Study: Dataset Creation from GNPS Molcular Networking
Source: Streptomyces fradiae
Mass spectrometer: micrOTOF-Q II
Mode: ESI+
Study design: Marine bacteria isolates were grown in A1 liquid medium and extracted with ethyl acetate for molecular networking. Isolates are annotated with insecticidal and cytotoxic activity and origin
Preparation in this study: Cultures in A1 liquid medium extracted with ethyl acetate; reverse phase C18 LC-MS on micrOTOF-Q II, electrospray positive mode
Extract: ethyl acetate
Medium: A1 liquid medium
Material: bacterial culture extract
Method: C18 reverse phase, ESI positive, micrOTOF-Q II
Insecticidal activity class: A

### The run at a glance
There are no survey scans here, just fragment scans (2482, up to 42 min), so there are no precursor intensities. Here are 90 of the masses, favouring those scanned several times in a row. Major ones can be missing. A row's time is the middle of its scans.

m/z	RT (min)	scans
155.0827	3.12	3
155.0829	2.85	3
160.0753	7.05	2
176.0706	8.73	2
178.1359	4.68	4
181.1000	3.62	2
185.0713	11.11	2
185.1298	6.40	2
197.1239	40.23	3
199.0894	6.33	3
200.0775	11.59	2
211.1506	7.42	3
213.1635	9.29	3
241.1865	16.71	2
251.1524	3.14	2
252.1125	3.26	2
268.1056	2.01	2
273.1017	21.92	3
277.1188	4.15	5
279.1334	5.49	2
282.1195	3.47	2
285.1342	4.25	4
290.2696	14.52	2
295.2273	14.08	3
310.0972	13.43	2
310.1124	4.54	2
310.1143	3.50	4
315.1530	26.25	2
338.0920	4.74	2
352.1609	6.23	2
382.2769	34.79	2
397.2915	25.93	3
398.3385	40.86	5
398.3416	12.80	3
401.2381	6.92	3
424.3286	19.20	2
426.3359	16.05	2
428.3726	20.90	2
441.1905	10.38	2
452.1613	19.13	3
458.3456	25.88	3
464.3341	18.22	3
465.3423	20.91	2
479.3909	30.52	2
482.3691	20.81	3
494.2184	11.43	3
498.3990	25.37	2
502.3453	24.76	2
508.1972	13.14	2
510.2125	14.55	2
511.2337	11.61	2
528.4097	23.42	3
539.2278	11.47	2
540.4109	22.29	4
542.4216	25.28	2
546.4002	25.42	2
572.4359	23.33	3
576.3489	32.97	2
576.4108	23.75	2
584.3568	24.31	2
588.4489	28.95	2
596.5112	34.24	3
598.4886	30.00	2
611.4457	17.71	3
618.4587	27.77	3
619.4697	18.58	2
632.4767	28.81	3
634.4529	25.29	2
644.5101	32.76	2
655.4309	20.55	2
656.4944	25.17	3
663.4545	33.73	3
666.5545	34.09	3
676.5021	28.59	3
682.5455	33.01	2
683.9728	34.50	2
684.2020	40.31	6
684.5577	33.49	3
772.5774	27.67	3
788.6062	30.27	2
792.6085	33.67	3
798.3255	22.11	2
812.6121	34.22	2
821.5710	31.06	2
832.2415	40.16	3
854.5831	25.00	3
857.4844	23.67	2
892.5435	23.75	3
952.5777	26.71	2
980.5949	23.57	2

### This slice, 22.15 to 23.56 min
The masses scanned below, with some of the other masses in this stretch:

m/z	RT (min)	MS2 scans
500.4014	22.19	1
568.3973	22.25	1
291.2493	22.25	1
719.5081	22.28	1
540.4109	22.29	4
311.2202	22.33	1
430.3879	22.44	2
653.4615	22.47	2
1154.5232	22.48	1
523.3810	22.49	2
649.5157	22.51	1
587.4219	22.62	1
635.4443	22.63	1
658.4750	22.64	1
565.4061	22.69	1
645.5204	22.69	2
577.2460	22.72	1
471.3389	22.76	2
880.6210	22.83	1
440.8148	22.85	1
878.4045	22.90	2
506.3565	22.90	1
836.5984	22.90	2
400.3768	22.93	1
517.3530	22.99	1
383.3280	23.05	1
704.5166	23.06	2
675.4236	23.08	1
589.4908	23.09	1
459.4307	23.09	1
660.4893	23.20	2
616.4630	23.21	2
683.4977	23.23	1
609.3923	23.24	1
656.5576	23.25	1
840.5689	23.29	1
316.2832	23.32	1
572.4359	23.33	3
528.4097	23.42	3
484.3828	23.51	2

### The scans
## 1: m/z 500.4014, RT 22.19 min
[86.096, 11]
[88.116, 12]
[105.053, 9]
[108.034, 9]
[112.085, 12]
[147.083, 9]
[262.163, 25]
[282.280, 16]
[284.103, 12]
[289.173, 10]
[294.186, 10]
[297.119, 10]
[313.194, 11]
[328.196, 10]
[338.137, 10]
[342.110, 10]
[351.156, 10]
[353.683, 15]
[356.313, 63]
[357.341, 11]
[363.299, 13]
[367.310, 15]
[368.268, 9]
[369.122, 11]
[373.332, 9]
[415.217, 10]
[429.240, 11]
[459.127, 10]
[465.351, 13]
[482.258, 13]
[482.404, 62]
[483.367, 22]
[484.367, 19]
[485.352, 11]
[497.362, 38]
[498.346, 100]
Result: Low-mass fragments fit 105.053 C4H9O3+, 86.096 C5H12N+. Formula: undetermined. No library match.

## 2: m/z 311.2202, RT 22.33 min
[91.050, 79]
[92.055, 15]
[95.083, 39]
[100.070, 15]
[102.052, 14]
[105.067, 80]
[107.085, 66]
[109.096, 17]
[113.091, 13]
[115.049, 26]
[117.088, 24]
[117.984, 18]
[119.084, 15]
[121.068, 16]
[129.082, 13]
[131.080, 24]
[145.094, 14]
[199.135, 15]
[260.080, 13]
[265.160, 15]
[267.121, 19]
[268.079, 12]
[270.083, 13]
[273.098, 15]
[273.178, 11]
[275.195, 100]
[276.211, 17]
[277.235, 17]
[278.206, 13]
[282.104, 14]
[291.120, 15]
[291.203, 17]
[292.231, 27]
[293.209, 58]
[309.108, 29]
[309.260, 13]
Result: Precursor loses H2O to 293.209, 2 H2O to 275.195. Formula: undetermined. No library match.

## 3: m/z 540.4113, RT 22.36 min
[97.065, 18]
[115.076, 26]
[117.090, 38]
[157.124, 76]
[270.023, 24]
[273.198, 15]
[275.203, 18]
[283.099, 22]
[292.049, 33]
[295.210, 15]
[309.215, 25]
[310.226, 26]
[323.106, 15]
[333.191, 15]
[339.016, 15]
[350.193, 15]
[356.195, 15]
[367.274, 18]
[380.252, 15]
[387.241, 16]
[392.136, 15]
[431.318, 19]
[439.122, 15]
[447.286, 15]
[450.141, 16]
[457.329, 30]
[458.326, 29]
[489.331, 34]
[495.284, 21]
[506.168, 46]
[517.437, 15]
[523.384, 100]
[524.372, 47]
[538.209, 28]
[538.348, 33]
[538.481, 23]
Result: Precursor loses NH3 to 523.384. Formula: undetermined. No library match.

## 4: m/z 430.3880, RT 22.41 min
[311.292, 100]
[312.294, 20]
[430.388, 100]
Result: Tentatively bis(2-hydroxyethyl)-methyl-(2-octadecanoyloxyethyl)azanium, CCCCCCCCCCCCCCCCCC(=O)OCC[N+](C)(CCO)CCO or a related isomer (C25H52NO4, [M]+).
Assigned peaks: 311.292: C20H39O2+ loss of C5H13NO2 | 430.388: C25H52NO4+ precursor

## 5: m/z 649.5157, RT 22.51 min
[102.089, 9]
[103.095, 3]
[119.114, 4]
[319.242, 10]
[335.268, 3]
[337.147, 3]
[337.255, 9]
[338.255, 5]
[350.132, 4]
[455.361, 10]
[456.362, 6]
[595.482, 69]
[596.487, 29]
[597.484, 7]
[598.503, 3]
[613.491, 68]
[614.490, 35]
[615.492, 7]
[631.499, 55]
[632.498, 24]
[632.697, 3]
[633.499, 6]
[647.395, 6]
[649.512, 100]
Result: Precursor loses H2O to 631.499, 2 H2O to 613.491, 3 H2O to 595.482. Formula: undetermined. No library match.

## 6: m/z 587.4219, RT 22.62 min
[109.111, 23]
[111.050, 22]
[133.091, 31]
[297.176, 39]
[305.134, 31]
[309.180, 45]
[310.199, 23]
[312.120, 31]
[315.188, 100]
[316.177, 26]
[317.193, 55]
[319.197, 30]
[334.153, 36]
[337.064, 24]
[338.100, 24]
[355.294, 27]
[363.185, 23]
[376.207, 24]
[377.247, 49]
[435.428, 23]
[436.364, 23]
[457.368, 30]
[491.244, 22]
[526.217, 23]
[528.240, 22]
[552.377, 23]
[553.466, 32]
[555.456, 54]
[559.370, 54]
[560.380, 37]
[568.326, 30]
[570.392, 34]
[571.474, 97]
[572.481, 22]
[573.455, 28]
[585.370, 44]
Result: Precursor loses NH3 to 570.392, H2O + NH3 to 552.377. Formula: undetermined. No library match.

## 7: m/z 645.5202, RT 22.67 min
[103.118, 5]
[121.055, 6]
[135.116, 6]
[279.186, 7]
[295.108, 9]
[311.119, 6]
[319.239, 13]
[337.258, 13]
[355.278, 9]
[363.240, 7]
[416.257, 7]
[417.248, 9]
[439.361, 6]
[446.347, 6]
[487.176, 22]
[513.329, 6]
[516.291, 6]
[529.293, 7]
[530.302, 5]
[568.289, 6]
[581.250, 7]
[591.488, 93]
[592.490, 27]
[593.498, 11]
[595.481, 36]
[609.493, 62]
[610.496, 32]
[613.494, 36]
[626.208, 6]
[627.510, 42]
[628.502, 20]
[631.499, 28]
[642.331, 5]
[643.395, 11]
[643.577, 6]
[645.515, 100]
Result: Precursor loses H2O to 627.510, CH4O to 613.494, 2 H2O to 609.493, 3 H2O to 591.488. Formula: undetermined. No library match.

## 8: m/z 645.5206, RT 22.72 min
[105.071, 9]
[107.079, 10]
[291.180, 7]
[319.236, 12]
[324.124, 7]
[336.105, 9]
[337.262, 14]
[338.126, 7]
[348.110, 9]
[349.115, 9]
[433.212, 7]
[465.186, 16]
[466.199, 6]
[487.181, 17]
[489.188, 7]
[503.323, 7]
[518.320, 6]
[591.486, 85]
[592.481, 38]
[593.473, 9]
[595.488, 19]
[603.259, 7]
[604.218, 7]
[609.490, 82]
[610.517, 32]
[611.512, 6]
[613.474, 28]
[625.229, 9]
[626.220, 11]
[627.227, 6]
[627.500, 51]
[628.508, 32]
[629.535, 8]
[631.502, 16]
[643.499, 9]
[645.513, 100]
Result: Precursor loses 3 H2O to 591.486. Low-mass fragments fit 107.079 C3H11N2O2+. Formula: undetermined. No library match.

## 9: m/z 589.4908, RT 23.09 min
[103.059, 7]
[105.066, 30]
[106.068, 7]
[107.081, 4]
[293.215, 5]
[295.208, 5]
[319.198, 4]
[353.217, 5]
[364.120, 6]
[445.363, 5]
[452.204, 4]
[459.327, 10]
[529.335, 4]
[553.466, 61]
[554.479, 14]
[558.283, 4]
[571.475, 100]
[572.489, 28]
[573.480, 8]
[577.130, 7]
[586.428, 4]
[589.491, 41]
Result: Precursor loses H2O to 571.475, 2 H2O to 553.466. Formula: undetermined. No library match.

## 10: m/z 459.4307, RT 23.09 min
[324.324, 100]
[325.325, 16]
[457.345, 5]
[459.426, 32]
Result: Candidate ion formulas, none certain: C30H55N2O+, score 0.16. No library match.

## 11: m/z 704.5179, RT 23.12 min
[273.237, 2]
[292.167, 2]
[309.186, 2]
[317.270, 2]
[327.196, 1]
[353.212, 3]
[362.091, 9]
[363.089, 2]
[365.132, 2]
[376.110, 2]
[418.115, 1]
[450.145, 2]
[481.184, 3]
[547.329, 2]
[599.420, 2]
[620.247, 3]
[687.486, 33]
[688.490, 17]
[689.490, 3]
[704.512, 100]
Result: Likely formula C34H70O13 ([M+NH4]+, ion C34H74NO13+). A better scan would help confirm this.
Assigned peaks: 292.167: C20H22NO+ | 327.196: C21H27O3+ | 547.329: C24H51O13+ loss of C10H23N | 687.486: C34H71O13+ loss of NH3 | 704.512: C34H74NO13+ precursor
Chance of each structure for C34H70O13 [M+NH4]+: CCCCCCCCCCOCCOCCOCCOCCOCCOCCOCCOCCOCCOCCOCCOCCO: 0.43 | other: 0.57

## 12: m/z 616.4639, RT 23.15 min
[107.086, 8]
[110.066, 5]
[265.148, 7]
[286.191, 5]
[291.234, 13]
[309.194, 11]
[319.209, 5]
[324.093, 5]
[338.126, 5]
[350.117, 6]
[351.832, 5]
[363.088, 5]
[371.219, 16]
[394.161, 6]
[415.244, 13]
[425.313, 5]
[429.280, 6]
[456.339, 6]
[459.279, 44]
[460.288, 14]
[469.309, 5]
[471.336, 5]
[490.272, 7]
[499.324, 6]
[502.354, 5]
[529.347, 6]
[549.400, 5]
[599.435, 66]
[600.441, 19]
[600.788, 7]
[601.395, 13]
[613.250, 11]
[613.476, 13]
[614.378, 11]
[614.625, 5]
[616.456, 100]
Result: Likely formula C30H62O11 ([M+NH4]+, ion C30H66NO11+). A better scan would help confirm this.
Assigned peaks: 107.086: C8H11+ | 291.234: C19H31O2+ | 319.209: C16H31O6+ | 425.313: C21H45O8+ loss of C9H21NO3 | 459.279: C20H43O11+ loss of C10H23N | 549.400: C29H57O9+ | 599.435: C30H63O11+ loss of NH3 | 616.456: C30H66NO11+ precursor
Chance of each structure for C30H62O11 [M+NH4]+: CCCCCCCCCCOCCOCCOCCOCCOCCOCCOCCOCCOCCOCCO: 0.47 | other: 0.53

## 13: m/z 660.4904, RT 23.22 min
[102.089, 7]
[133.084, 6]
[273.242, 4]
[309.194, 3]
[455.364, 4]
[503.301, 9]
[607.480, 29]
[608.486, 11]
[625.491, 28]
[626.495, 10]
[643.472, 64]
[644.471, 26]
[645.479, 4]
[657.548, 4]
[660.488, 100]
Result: Tentative composition C32H70NO12+. A better scan would help confirm this.

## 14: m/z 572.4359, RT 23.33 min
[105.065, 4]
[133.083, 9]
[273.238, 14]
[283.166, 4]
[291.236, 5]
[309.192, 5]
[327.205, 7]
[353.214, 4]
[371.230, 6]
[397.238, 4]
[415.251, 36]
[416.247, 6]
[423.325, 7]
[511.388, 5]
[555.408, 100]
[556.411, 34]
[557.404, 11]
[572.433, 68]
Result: Likely formula C28H58O10 ([M+NH4]+, ion C28H62NO10+).
Assigned peaks: 273.238: C16H33O3+ | 283.166: C19H23O2+ | 371.230: C16H35O9+ | 415.251: C18H39O10+ loss of C10H23N | 416.247: C17H38NO10+ loss of C11H24 | 423.325: C22H47O7+ loss of C6H15NO3 | 511.388: C26H55O9+ loss of C2H7NO | 555.408: C28H59O10+ loss of NH3 | 572.433: C28H62NO10+ precursor
Chance of each structure for C28H58O10 [M+NH4]+: CCCCCCCCCCOCCOCCOCCOCCOCCOCCOCCOCCOCCO: 0.49 | CC(C)CCCCCCCOCCOCCOCCOCCOCCOCCOCCOCCOCCO: 0.04 | other: 0.47

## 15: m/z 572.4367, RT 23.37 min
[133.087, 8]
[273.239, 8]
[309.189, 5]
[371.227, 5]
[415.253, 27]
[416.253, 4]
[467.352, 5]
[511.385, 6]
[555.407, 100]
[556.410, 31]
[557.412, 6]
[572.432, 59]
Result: Likely formula C28H58O10 ([M+NH4]+, ion C28H62NO10+). Class: Organooxygen compounds.
Assigned peaks: 133.087: C6H13O3+ | 273.239: C16H33O3+ | 309.189: C14H29O7+ | 371.227: C16H35O9+ | 415.253: C18H39O10+ loss of C10H23N | 467.352: C24H51O8+ loss of C4H11NO2 | 511.385: C26H55O9+ loss of C2H7NO | 555.407: C28H59O10+ loss of NH3 | 572.432: C28H62NO10+ precursor
Chance of each structure for C28H58O10 [M+NH4]+: CCCCCCCCCCOCCOCCOCCOCCOCCOCCOCCOCCOCCO: 0.49 | CC(C)CCCCCCCOCCOCCOCCOCCOCCOCCOCCOCCOCCO: 0.04 | other: 0.47

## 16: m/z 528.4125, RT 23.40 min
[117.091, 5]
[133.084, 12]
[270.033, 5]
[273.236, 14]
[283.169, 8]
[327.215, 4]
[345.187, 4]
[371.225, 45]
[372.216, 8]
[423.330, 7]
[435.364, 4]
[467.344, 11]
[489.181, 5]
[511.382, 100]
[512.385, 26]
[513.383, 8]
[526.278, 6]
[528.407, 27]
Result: Likely formula C26H54O9 ([M+NH4]+, ion C26H58NO9+). A better scan would help confirm this.
Assigned peaks: 117.091: C6H13O2+ | 133.084: C6H13O3+ | 371.225: C16H35O9+ loss of C10H23N | 423.330: C22H47O7+ loss of C4H11NO2 | 435.364: C24H51O6+ loss of C2H7NO3 | 511.382: C26H55O9+ loss of NH3 | 528.407: C26H58NO9+ precursor
Chance of each structure for C26H54O9 [M+NH4]+: CCCCCCCCCCOCCOCCOCCOCCOCCOCCOCCOCCO: 0.43 | CC(C)CCCCCCCOCCOCCOCCOCCOCCOCCOCCOCCO: 0.04 | CCCCCC(CCC)COCCOCCOCCOCCOCCOCCOCCOCCO: 0.04 | other: 0.49

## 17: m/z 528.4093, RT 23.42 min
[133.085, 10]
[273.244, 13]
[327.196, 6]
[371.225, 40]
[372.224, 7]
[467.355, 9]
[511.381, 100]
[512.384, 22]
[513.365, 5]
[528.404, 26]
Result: Likely formula C26H54O9 ([M+NH4]+, ion C26H58NO9+).
Assigned peaks: 133.085: C6H13O3+ | 327.196: C14H31O8+ | 371.225: C16H35O9+ loss of C10H23N | 372.224: C15H34NO9+ loss of C11H24 | 467.355: C24H51O8+ loss of C2H7NO | 511.381: C26H55O9+ loss of NH3 | 528.404: C26H58NO9+ precursor
Chance of each structure for C26H54O9 [M+NH4]+: CCCCCCCCCCOCCOCCOCCOCCOCCOCCOCCOCCO: 0.48 | CC(C)CCCCCCCOCCOCCOCCOCCOCCOCCOCCOCCO: 0.05 | CCCCCC(CCC)COCCOCCOCCOCCOCCOCCOCCOCCO: 0.04 | other: 0.43

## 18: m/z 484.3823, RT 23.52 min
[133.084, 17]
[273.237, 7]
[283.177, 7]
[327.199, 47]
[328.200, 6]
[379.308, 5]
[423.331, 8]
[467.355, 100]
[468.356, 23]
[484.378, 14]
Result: Likely formula C24H50O8 ([M+NH4]+, ion C24H54NO8+). Class: Organooxygen compounds.
Assigned peaks: 133.084: C6H13O3+ | 283.177: C12H27O7+ | 327.199: C14H31O8+ loss of C10H23N | 423.331: C22H47O7+ loss of C2H7NO | 467.355: C24H51O8+ loss of NH3 | 484.378: C24H54NO8+ precursor
Chance of each structure for C24H50O8 [M+NH4]+: CCCCCCCCCCOCCOCCOCCOCCOCCOCCOCCO: 0.49 | CC(C)CCCCCCCOCCOCCOCCOCCOCCOCCOCCO: 0.10 | other: 0.41

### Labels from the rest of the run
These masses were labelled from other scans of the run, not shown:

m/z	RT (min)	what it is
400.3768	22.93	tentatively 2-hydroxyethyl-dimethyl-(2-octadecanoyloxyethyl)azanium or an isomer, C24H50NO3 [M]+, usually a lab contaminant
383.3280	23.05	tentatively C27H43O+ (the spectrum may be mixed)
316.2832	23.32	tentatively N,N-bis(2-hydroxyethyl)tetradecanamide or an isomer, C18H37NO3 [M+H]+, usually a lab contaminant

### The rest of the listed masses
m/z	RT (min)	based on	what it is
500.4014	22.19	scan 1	no label
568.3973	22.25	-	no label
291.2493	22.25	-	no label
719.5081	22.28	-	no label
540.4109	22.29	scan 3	no label
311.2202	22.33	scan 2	no label
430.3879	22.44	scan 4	tentatively bis(2-hydroxyethyl)-methyl-(2-octadecanoyloxyethyl)azanium or an isomer, C25H52NO4 [M]+, usually a lab contaminant
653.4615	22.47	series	likely a PEG-type polymer or detergent, one of a series 44.026 Da apart in neutral mass
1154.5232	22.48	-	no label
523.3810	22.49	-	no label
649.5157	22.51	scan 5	no label
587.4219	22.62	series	likely a PEG-type polymer or detergent, one of a series 44.026 Da apart in neutral mass
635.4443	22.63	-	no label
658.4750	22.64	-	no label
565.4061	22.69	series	likely a PEG-type polymer or detergent, one of a series 44.026 Da apart in neutral mass
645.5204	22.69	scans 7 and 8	no label
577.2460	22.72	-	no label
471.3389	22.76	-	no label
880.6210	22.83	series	likely a PEG-type polymer or detergent, one of a series 44.026 Da apart in neutral mass
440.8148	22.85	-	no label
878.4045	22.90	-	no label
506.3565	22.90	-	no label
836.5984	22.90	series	likely a PEG-type polymer or detergent, one of a series 44.026 Da apart in neutral mass
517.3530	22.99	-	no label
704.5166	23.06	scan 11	probably C34H70O13 [M+NH4]+, in a PEG-type series, so probably a contaminant
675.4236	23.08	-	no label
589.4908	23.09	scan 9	no label
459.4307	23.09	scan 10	no label
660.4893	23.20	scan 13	tentatively C32H70NO12+, in a PEG-type series, so probably a contaminant
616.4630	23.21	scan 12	probably C30H62O11 [M+NH4]+, in a PEG-type series, so probably a contaminant
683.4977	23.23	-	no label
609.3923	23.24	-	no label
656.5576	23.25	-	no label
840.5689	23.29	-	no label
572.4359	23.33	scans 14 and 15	probably C28H58O10 [M+NH4]+, in a PEG-type series, so probably a contaminant
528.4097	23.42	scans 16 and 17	probably C26H54O9 [M+NH4]+, in a PEG-type series, so probably a contaminant
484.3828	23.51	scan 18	probably C24H50O8 [M+NH4]+, in a PEG-type series, so probably a contaminant